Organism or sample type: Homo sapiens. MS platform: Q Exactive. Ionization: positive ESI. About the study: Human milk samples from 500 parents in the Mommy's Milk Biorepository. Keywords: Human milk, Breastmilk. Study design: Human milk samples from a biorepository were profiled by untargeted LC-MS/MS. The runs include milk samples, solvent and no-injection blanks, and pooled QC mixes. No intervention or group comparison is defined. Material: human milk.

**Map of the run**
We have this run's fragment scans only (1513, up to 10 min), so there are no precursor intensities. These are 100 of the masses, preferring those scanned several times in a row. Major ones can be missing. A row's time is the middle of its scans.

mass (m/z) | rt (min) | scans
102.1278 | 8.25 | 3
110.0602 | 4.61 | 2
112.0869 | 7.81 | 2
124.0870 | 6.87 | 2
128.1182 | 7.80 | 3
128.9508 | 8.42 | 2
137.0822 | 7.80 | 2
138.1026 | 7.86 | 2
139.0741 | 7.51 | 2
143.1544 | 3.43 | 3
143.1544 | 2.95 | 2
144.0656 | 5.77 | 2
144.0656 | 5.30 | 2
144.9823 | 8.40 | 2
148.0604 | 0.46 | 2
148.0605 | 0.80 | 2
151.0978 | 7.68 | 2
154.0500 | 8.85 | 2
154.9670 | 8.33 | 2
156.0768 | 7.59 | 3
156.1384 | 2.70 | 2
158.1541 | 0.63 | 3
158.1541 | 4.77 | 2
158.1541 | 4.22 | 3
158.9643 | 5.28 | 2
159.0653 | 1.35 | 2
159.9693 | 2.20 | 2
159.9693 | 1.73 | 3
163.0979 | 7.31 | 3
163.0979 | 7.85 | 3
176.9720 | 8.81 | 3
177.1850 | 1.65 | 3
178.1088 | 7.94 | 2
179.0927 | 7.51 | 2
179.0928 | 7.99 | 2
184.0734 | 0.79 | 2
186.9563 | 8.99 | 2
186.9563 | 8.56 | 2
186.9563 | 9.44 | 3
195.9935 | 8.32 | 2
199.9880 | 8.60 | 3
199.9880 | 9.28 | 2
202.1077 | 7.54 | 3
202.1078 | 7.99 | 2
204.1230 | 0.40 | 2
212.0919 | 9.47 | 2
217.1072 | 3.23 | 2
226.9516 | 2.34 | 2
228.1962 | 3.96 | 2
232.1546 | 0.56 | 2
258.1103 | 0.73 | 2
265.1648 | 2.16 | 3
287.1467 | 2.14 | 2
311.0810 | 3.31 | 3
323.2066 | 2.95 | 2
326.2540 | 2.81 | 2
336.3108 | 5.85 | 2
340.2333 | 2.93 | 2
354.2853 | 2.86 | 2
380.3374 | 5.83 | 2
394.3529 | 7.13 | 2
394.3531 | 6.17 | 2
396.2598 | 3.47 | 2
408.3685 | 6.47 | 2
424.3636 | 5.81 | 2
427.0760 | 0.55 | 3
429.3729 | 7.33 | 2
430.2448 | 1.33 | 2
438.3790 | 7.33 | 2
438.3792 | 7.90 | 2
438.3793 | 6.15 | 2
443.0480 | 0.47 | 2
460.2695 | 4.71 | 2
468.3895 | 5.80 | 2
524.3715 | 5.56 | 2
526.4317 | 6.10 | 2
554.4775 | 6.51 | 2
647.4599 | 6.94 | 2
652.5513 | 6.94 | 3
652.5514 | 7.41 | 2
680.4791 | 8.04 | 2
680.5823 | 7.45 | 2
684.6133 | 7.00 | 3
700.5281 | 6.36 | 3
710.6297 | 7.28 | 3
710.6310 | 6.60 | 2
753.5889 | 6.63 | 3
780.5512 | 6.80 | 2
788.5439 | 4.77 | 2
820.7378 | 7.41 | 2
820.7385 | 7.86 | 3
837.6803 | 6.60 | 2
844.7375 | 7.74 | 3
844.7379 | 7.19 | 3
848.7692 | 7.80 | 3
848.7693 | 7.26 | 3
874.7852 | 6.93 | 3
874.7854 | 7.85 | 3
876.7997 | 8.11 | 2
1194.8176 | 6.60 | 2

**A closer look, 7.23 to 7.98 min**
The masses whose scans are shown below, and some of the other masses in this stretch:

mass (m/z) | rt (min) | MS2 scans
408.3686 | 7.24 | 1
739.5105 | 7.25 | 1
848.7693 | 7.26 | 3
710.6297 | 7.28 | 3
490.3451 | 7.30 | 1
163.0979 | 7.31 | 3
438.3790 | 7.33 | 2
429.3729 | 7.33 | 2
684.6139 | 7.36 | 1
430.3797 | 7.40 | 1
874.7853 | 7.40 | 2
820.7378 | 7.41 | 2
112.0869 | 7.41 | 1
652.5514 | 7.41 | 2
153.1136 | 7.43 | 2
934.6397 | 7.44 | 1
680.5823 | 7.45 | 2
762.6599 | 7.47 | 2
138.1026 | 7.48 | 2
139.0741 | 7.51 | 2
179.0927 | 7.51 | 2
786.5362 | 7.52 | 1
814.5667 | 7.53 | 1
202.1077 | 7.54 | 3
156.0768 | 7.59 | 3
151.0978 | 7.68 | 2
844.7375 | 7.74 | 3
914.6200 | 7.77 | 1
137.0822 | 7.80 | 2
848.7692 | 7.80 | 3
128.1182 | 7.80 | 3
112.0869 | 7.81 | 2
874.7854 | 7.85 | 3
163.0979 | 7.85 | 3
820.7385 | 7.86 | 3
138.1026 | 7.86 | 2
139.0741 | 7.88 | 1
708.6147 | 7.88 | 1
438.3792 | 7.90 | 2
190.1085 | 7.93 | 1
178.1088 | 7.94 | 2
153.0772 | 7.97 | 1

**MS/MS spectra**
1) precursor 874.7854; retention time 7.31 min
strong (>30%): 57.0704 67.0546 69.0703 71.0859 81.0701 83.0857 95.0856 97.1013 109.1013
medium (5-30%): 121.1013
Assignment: Assigned ions: 95.0856 C7H11+, 81.0701 C6H9+. [M+NH4]+ of TG 52:3, C55H100O6 (rule-based lipid annotation). Sum composition; the individual chains are not resolved.

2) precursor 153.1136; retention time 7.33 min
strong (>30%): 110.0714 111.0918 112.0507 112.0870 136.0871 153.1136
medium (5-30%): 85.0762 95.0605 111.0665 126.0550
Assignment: Assigned product ions: 136.0871 C7H10N3+, 112.0870 C5H10N3+, 111.0918 C6H11N2+, 110.0714 C5H8N3+. Ion formula C7H13N4+; adduct and structure open. (p = 0.99)

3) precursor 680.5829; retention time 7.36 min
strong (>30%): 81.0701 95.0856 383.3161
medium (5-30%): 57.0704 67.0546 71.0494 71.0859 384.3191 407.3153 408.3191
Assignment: Fragments: 383.3161 C23H43O4+, 95.0856 C7H11+. C41H78NO6+; most likely C41H74O6 as [M+NH4]+. No structure assigned. (p = 0.96) Likely class: Glycerolipids.

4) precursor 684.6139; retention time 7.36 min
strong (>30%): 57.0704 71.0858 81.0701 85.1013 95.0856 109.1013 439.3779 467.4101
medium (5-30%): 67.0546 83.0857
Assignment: Assigned ions: 95.0856 C7H11+, 71.0858 C5H11+, 57.0704 C4H9+. Lipid: TG 38:0 (C41H78O6, [M+NH4]+). Sum composition; the individual chains are not resolved.

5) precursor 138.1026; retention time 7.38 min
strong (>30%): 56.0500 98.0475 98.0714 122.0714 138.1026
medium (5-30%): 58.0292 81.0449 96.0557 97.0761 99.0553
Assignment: Assigned ions: 122.0714 C6H8N3+, 98.0714 C4H8N3+, 56.0500 C3H6N+. Ion formula C7H12N3+; adduct and structure open. (p = 0.98)

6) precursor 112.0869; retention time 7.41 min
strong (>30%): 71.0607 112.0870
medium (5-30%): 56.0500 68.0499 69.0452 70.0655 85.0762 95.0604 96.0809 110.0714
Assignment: Assigned product ions: 95.0604 C5H7N2+, 71.0607 C3H7N2+, 70.0655 C4H8N+. Ion formula C5H10N3+; adduct and structure open. (p = 1.00)

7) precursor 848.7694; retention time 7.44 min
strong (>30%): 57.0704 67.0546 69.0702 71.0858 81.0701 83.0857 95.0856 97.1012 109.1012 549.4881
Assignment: Assigned ions: 109.1012 C8H13+, 95.0856 C7H11+, 83.0857 C6H11+, 81.0701 C6H9+, 71.0858 C5H11+, 57.0704 C4H9+. triacylglycerol; TG 50:2; C53H98O6; [M+NH4]+.

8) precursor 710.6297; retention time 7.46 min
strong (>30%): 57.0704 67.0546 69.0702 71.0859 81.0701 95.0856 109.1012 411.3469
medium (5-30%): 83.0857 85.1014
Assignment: Peaks explained: 411.3469 C25H47O4+, 95.0856 C7H11+, 81.0701 C6H9+, 57.0704 C4H9+. Lipid: TG 40:1 (C43H80O6, [M+NH4]+).

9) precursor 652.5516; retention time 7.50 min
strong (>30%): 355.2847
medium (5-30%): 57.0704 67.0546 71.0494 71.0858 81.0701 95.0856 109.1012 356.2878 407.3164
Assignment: Level 3: TG 36:2 | C39H70O6 | [M+NH4]+.

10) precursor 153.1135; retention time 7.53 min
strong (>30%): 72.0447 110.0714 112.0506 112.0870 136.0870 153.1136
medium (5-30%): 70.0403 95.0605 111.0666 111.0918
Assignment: Assigned ions: 136.0870 C7H10N3+, 112.0870 C5H10N3+, 111.0918 C6H11N2+, 111.0666 C4H7N4+, 110.0714 C5H8N3+, 95.0605 C5H7N2+. Ion formula C7H13N4+; adduct and structure open. (p = 0.99)

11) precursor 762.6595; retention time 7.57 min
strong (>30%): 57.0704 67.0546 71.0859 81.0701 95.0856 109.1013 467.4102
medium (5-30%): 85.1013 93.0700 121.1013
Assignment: Fragments: 95.0856 C7H11+, 81.0701 C6H9+, 57.0704 C4H9+. C47H88NO6+; most likely C47H84O6 as [M+NH4]+. No structure assigned. (p = 0.98) Likely class: Glycerolipids.

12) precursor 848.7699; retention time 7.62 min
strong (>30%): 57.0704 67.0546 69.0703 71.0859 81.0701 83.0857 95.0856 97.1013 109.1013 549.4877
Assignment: Peaks explained: 95.0856 C7H11+, 81.0701 C6H9+. Tentative composition C53H102NO6+.

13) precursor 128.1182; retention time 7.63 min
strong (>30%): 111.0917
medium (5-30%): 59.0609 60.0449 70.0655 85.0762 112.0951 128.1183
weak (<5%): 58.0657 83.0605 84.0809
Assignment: Fragments: 111.0917 C6H11N2+, 85.0762 C4H9N2+, 70.0655 C4H8N+, 59.0609 C2H7N2+. Ion formula C6H14N3+; adduct and structure open. (p = 1.00).
Chance of each structure for C6H13N3 [M+H]+: 2-(2-methyl-4,5-dihydroimidazol-1-yl)ethanamine, CC1=NCCN1CCN 0.10; none of these 0.90

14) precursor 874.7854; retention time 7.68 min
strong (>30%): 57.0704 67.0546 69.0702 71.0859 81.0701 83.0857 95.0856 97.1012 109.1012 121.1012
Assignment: Peaks explained: 95.0856 C7H11+, 81.0701 C6H9+. triacylglycerol; TG 52:3; C55H100O6; [M+NH4]+.

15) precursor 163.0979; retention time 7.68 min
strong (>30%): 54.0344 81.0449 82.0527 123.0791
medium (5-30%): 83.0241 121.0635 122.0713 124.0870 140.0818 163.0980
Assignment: Fragment formulas: 124.0870 C6H10N3+, 122.0713 C6H8N3+, 81.0449 C4H5N2+, 54.0344 C3H4N+. Ion formula C8H11N4+; adduct and structure open. (p = 1.00)

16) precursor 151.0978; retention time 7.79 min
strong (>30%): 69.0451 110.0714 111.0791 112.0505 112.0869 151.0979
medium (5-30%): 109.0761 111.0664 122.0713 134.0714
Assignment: Peaks explained: 134.0714 C7H8N3+, 122.0713 C6H8N3+, 112.0869 C5H10N3+, 110.0714 C5H8N3+, 109.0761 C6H9N2+, 69.0451 C3H5N2+. Ion formula C7H11N4+; adduct and structure open. (p = 0.99)

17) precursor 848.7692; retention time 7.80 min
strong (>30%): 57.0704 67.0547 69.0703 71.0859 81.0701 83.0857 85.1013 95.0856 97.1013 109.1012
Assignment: Assigned product ions: 95.0856 C7H11+, 81.0701 C6H9+, 57.0704 C4H9+. Tentative composition C53H102NO6+.

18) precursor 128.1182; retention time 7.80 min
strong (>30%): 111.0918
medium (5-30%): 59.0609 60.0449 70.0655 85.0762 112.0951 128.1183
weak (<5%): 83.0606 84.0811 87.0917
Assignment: Assigned ions: 111.0918 C6H11N2+, 85.0762 C4H9N2+, 70.0655 C4H8N+, 59.0609 C2H7N2+. Ion formula C6H14N3+; adduct and structure open. (p = 1.00).
Chance of each structure for C6H13N3 [M+H]+: 2-(2-methyl-4,5-dihydroimidazol-1-yl)ethanamine, CC1=NCCN1CCN 0.10; none of these 0.90

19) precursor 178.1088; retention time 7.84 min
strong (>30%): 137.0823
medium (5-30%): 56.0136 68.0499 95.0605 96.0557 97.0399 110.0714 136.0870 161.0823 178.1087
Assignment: Ion formula C8H12N5+; adduct and structure open. (p = 1.00)

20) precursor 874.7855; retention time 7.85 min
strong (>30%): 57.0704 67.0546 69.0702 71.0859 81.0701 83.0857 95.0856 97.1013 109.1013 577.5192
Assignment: Peaks explained: 95.0856 C7H11+, 81.0701 C6H9+. [M+NH4]+ of TG 52:3, C55H100O6 (rule-based lipid annotation).

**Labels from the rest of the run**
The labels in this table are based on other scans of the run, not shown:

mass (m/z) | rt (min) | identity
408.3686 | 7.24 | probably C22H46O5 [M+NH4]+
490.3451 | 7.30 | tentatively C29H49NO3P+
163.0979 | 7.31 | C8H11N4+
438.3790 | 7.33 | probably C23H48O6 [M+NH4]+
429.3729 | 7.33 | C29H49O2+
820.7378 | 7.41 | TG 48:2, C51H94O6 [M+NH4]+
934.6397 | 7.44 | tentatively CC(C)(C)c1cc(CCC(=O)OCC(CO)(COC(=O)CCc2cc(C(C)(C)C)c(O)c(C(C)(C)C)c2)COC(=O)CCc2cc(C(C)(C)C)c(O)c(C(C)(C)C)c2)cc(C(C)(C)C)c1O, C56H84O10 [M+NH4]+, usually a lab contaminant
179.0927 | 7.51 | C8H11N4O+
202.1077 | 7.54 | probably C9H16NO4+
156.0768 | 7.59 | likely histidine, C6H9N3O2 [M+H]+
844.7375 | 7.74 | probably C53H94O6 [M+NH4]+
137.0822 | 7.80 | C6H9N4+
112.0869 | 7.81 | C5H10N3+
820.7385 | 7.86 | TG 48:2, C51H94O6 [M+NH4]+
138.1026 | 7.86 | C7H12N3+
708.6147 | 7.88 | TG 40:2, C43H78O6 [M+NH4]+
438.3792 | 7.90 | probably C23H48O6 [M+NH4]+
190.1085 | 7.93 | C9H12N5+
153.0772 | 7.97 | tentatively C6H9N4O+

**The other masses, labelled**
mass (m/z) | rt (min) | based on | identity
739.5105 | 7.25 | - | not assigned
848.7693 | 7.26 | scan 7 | TG 50:2, C53H98O6 [M+NH4]+
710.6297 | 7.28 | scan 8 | TG 40:1, C43H80O6 [M+NH4]+
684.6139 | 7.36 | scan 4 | TG 38:0, C41H78O6 [M+NH4]+
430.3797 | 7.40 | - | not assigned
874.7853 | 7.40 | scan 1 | TG 52:3, C55H100O6 [M+NH4]+
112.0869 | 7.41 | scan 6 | C5H10N3+
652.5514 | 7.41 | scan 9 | TG 36:2, C39H70O6 [M+NH4]+
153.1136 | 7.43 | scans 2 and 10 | C7H13N4+
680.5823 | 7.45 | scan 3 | probably C41H74O6 [M+NH4]+
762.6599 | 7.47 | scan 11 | probably C47H84O6 [M+NH4]+
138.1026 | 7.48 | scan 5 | C7H12N3+
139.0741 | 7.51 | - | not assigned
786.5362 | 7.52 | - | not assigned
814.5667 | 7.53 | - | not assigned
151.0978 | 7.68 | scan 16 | C7H11N4+
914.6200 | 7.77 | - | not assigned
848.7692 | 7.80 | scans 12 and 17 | tentatively C53H102NO6+
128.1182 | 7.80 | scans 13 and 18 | C6H14N3+
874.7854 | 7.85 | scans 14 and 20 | TG 52:3, C55H100O6 [M+NH4]+
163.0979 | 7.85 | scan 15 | C8H11N4+
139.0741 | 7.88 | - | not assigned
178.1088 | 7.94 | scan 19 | C8H12N5+